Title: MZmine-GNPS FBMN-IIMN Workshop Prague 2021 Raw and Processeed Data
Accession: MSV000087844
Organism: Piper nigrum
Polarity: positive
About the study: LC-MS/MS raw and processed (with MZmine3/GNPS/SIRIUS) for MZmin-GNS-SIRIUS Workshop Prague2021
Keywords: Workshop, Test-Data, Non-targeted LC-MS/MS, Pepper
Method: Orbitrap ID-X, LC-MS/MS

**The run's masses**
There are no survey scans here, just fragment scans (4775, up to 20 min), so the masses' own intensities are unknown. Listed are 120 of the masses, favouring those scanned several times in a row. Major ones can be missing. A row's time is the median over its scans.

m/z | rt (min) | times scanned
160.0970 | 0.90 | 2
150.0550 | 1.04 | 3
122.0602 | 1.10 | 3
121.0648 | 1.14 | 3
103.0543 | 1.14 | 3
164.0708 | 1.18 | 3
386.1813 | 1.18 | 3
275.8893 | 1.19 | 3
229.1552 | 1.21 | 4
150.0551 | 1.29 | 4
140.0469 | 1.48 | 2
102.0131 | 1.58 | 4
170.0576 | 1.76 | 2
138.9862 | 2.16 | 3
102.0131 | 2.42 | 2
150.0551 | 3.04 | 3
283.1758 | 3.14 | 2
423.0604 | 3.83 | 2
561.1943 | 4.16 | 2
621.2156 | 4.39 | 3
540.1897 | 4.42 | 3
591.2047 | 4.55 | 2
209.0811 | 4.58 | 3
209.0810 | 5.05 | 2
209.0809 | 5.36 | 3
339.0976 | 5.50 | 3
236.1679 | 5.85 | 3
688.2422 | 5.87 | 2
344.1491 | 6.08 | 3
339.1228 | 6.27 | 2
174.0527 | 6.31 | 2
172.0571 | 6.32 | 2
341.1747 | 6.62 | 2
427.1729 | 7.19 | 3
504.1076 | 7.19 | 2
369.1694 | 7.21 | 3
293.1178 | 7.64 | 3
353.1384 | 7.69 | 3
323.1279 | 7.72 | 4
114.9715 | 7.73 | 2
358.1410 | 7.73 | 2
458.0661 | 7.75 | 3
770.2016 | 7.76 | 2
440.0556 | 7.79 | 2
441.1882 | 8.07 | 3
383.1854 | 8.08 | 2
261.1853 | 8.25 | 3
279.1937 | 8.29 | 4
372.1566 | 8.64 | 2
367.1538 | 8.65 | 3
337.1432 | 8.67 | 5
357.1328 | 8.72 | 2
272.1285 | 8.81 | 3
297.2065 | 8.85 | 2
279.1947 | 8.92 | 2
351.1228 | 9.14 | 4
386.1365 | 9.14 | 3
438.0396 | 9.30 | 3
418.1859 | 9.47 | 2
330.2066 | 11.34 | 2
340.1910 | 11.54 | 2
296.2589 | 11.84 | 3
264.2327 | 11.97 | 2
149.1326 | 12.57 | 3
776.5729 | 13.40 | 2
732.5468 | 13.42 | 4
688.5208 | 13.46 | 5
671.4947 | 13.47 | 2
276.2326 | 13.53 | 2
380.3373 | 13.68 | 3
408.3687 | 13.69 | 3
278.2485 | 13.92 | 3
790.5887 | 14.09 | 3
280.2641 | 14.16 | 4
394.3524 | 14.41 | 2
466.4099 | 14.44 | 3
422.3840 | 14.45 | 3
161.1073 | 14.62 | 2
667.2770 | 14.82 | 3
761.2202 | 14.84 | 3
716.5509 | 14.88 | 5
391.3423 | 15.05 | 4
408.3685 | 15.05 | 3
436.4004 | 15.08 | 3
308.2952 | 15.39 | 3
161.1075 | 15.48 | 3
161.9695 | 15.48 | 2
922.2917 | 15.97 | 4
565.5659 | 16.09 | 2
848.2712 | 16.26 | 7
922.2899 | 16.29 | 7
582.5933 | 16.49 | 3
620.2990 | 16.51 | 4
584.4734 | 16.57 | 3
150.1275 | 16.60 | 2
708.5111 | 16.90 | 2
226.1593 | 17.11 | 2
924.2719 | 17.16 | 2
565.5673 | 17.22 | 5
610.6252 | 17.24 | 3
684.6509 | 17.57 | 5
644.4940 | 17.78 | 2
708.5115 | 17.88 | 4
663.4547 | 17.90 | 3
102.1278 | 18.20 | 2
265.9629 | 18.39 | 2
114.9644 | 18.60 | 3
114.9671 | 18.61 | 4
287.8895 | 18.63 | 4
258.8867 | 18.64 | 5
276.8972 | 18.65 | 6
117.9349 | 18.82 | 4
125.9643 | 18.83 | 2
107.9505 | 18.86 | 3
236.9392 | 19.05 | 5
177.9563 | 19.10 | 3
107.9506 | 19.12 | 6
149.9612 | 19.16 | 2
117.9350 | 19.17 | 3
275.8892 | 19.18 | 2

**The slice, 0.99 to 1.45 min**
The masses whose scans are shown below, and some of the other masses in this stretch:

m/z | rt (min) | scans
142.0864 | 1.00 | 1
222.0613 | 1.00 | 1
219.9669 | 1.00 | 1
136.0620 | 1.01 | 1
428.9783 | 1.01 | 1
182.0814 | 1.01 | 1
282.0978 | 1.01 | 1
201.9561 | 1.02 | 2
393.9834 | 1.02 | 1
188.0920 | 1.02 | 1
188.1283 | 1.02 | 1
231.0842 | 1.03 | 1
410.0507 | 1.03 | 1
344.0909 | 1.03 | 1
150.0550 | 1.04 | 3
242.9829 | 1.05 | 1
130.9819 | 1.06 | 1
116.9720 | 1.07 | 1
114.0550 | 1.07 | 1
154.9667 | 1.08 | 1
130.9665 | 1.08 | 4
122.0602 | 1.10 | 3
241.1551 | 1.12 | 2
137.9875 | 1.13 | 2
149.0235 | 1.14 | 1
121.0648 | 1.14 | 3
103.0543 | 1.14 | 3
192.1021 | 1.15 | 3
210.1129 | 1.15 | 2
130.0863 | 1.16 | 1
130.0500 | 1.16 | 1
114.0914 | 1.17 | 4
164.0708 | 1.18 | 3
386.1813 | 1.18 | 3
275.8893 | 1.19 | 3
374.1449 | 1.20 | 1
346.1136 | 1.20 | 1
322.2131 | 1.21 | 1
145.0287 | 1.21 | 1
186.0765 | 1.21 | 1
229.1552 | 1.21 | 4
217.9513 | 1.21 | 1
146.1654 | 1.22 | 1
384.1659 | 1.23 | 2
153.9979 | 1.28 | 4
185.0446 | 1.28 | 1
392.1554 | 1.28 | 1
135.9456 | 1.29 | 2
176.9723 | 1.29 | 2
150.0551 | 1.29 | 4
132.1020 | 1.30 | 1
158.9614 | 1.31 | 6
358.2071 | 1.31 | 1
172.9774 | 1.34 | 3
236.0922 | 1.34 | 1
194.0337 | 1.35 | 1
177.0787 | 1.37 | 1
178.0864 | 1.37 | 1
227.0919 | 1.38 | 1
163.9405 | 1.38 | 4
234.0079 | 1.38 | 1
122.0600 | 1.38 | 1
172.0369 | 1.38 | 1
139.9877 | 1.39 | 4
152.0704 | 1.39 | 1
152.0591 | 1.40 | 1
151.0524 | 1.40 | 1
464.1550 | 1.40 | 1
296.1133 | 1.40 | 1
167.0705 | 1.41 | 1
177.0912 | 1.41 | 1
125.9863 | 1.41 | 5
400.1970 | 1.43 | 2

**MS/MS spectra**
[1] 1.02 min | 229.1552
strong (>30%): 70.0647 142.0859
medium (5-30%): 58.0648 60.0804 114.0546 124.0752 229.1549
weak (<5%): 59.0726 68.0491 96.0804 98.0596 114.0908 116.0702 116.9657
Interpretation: Tentatively Tmap, CC(C(=O)N1CCCC1C(=O)[O-])[N+](C)(C)C (C11H21N2O3, [M]+). Class: Carboxylic acids and derivatives.
Candidates for C11H20N2O3 [M]+, with the chance of each: Tmap, CC(C(=O)N1CCCC1C(=O)[O-])[N+](C)(C)C, p=0.69; not listed, p=0.31
Peak formulas, by exact mass: 229.1549: precursor; 142.0859: C7H12NO2+ (C4H9NO lost); 124.0752: C7H10NO+; 114.0546: C5H8NO2+; 70.0647: C4H8N+; 60.0804: C3H10N+; 58.0648: C3H8N+

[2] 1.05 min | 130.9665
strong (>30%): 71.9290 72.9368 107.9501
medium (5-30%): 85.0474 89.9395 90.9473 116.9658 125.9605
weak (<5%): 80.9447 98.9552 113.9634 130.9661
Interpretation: Reads as inorganic or metal-containing ion.

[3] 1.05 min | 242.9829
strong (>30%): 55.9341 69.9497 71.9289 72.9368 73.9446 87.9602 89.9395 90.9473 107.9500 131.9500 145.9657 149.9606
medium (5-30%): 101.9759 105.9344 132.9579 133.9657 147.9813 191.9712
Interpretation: Reads as inorganic or metal-containing ion.

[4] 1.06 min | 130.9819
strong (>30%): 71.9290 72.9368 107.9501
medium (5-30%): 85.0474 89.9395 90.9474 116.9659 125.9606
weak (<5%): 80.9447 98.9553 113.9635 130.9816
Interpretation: Reads as inorganic or metal-containing ion.

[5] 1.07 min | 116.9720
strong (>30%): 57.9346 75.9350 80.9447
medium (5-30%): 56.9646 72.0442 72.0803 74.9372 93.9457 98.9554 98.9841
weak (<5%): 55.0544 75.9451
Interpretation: Reads as inorganic or metal-containing ion.

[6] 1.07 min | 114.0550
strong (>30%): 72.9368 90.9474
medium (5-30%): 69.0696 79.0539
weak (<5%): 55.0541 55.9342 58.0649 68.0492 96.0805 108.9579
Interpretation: Ion formula probably C5H8NO2+. Much of the strong signal is not assigned to this ion.

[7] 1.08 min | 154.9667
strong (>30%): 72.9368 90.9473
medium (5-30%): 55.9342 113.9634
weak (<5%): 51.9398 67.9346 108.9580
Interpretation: Reads as inorganic or metal-containing ion.

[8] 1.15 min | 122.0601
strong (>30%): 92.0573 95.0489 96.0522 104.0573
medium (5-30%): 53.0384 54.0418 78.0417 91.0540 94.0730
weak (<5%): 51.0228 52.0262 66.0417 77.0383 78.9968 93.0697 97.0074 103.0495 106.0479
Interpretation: Ion formula probably C7H8NO+. Much of the strong signal is not assigned to this ion.

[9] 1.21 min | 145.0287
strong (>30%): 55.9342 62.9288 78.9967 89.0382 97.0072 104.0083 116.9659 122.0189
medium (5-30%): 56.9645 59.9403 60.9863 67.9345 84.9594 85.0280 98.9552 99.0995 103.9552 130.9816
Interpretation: Ion formula probably C9H5O2+. This ion alone may not settle the call. Much of the strong signal is not assigned to this ion.

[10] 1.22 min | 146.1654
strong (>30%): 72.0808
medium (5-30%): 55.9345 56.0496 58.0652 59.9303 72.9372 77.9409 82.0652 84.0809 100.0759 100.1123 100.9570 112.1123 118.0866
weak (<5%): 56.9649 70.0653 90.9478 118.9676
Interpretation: Likely spermidine, NCCCCNCCCN (C7H19N3, [M+H]+).
Candidates for C7H19N3 [M+H]+, with the chance of each: spermidine, NCCCCNCCCN, p=0.76; 1-N-(3-aminopropyl)butane-1,3-diamine, CC(N)CCNCCCN, p=0.03; not listed, p=0.21
Peak formulas, by exact mass: 100.1123: C6H14N+ (CH6N2 lost); 72.0808: C4H10N+ (C3H10N2 lost); 58.0652: C3H8N+ (C4H12N2 lost); 56.0496: C3H6N+

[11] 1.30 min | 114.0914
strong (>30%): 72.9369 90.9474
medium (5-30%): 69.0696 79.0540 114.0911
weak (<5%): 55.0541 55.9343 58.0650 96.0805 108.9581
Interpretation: Ion formula probably C6H12NO+. Much of the strong signal is not assigned to this ion.

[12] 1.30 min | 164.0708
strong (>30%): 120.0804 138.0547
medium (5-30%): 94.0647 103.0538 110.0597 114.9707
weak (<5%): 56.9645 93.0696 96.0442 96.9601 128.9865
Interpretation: Likely formula C9H10NO2 ([M]+, ion C9H10NO2+).
Candidates for C9H10NO2 [M]+, with the chance of each: C=COC(=O)c1ccc[n+](C)c1 (in silico), p=0.14; not listed, p=0.86
Peak formulas, by exact mass: 138.0547: C7H8NO2+ (C2H2 lost); 120.0804: C8H10N+ (CO2 lost); 110.0597: C6H8NO+ (C3H2O lost); 103.0538: C8H7+ (CH3NO2 lost); 94.0647: C6H8N+ (C3H2O2 lost)

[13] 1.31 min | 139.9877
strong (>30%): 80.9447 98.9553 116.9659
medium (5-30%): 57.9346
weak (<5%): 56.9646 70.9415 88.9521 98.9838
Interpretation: Reads as inorganic or metal-containing ion.

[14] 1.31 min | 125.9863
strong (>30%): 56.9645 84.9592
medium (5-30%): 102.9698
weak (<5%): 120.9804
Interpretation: Probably not a sample metabolite as such: calcium adduct ion, CaC3H4NO2+.

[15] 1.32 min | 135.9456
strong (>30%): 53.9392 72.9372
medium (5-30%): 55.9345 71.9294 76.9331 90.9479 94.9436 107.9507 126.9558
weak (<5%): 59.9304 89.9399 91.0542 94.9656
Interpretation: Reads as inorganic or metal-containing ion.

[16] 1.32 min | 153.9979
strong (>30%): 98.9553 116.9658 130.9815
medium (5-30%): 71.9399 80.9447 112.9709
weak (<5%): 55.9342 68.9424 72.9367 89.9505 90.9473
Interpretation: Reads as inorganic or metal-containing ion.

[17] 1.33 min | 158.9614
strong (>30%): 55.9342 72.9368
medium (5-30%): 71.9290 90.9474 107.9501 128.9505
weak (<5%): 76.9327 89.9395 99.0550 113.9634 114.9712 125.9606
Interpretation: Reads as salt cluster ion.

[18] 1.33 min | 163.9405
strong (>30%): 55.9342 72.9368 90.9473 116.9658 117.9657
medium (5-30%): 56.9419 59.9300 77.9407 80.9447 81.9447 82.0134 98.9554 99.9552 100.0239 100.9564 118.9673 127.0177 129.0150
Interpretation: Reads as inorganic or metal-containing ion.

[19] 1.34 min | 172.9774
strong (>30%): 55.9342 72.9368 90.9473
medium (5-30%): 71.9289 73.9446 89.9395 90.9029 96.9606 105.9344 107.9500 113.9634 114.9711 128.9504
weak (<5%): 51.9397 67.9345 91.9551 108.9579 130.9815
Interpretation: Reads as inorganic or metal-containing ion.

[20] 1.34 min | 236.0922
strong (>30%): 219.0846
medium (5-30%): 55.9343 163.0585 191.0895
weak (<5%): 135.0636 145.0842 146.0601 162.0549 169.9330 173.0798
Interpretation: The ion is C12H14NO4+. This scan alone may not settle the call. Much of the strong signal is not assigned to this ion.

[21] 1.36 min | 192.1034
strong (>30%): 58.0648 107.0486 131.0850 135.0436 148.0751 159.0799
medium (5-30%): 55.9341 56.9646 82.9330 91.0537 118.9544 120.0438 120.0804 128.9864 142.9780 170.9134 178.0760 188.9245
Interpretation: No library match. No confident formula. Low-mass fragments fit 120.0804 C8H10N+, 58.0648 C3H8N+.

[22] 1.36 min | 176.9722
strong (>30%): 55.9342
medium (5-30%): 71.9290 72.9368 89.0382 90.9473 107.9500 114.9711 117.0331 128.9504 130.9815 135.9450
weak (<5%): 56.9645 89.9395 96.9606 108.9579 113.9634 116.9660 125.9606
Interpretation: Reads as inorganic or metal-containing ion.

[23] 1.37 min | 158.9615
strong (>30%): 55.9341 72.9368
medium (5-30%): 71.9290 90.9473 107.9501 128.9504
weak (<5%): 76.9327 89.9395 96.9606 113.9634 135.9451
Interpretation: Reads as salt cluster ion.

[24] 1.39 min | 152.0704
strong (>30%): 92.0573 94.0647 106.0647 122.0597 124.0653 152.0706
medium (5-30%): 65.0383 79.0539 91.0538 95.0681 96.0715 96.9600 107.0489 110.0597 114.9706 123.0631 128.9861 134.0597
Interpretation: Ion formula probably C8H10NO2+.
Peak formulas, by exact mass: 152.0706: precursor; 134.0597: C8H8NO+ (H2O lost); 122.0597: C7H8NO+ (CH2O lost); 110.0597: C6H8NO+ (C2H2O lost); 107.0489: C7H7O+ (CH3NO lost); 106.0647: C7H8N+ (CH2O2 lost); 94.0647: C6H8N+ (C2H2O2 lost); 91.0538: C7H7+ (CH3NO2 lost); 79.0539: C6H7+ (C2H3NO2 lost); 65.0383: C5H5+ (C3H5NO2 lost)

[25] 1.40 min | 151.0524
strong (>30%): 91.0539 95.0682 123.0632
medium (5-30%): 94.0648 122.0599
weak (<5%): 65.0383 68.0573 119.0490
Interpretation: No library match. No confident formula.

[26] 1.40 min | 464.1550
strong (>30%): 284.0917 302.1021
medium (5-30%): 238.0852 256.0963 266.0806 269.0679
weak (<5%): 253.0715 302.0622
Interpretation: Likely formula C22H25NO10 ([M+H]+, ion C22H26NO10+).
Peak formulas, by exact mass: 302.1021: C16H16NO5+; 284.0917: C16H14NO4+; 269.0679: C15H11NO4+•; 266.0806: C16H12NO3+; 256.0963: C15H14NO3+; 238.0852: C15H12NO2+

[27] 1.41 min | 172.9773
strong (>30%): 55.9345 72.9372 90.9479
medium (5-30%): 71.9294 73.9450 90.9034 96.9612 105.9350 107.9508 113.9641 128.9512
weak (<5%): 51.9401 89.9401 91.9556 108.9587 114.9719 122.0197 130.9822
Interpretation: Reads as inorganic or metal-containing ion.

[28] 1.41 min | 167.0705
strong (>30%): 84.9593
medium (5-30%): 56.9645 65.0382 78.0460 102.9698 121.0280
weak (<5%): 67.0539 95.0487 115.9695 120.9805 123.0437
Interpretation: The ion is C9H11O3+. May be an in-source fragment. Much of the strong signal is not assigned to this ion.

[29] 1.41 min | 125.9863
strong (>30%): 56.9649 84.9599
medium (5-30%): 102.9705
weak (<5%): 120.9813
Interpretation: Probably not a sample metabolite as such: calcium adduct ion, CaC3H4NO2+.

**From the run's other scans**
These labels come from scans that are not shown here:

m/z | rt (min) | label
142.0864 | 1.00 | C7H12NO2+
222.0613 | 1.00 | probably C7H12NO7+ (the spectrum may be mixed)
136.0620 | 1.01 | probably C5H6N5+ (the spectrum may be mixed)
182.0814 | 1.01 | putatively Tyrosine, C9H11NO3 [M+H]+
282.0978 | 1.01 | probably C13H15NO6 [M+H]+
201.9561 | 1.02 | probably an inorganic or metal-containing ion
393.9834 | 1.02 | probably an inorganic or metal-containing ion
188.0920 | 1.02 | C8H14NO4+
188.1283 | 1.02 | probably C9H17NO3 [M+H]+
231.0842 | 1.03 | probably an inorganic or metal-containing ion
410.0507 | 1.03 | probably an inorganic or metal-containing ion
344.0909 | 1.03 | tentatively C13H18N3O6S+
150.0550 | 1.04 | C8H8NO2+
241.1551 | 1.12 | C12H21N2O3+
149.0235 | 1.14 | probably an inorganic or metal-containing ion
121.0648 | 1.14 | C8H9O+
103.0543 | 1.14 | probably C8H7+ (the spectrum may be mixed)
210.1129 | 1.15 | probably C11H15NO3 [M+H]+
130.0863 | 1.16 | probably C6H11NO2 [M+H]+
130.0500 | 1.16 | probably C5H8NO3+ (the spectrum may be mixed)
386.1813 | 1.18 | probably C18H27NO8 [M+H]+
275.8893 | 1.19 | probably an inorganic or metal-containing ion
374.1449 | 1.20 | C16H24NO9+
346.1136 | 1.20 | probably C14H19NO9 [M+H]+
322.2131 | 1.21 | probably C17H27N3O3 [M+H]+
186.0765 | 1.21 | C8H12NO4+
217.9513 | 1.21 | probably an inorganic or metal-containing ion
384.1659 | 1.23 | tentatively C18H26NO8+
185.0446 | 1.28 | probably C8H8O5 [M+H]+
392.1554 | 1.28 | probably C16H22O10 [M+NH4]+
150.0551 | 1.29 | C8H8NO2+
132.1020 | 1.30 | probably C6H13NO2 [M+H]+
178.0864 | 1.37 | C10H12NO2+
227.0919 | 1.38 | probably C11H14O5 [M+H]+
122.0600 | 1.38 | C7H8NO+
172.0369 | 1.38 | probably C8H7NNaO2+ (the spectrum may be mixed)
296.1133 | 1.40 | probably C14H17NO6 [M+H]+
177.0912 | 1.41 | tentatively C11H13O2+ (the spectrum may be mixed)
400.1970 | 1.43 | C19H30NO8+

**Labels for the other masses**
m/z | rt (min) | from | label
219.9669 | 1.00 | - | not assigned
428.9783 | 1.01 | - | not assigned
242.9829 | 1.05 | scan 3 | probably an inorganic or metal-containing ion
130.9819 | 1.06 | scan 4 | probably an inorganic or metal-containing ion
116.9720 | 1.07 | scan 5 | probably an inorganic or metal-containing ion
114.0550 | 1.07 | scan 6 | tentatively C5H8NO2+ (the spectrum may be mixed)
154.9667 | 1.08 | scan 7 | probably an inorganic or metal-containing ion
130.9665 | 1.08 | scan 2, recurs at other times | probably an inorganic or metal-containing ion (perhaps background, or a peak's tail)
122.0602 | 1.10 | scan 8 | tentatively C7H8NO+ (the spectrum may be mixed)
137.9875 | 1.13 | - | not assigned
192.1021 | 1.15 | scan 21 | not assigned
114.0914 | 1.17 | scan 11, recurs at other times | tentatively C6H12NO+ (the spectrum may be mixed) (perhaps background, or a peak's tail)
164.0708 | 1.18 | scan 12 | probably C9H10NO2 [M]+
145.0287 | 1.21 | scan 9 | tentatively C9H5O2+ (the spectrum may be mixed)
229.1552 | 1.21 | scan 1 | tentatively Tmap, C11H21N2O3 [M]+
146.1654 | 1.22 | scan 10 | likely spermidine, C7H19N3 [M+H]+
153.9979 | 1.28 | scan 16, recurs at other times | probably an inorganic or metal-containing ion (perhaps background, or a peak's tail)
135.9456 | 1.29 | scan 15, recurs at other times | probably an inorganic or metal-containing ion (perhaps background, or a peak's tail)
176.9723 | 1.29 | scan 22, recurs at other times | probably an inorganic or metal-containing ion (perhaps background, or a peak's tail)
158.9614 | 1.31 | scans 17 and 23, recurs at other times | probably a salt cluster ion (perhaps background, or a peak's tail)
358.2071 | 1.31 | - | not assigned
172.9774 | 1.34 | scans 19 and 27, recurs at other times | probably an inorganic or metal-containing ion (perhaps background, or a peak's tail)
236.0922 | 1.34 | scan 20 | probably C12H14NO4+ (the spectrum may be mixed)
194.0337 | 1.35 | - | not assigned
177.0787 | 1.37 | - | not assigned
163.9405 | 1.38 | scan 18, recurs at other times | probably an inorganic or metal-containing ion (perhaps background, or a peak's tail)
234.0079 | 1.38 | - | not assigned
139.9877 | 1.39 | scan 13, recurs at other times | probably an inorganic or metal-containing ion (perhaps background, or a peak's tail)
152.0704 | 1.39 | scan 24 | tentatively C8H10NO2+
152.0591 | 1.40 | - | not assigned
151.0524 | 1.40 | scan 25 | not assigned
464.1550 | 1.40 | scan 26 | probably C22H25NO10 [M+H]+
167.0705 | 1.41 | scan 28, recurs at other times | probably C9H11O3+ (the spectrum may be mixed) (perhaps background, or a peak's tail)
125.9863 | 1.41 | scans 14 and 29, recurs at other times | probably a calcium adduct ion (perhaps background, or a peak's tail)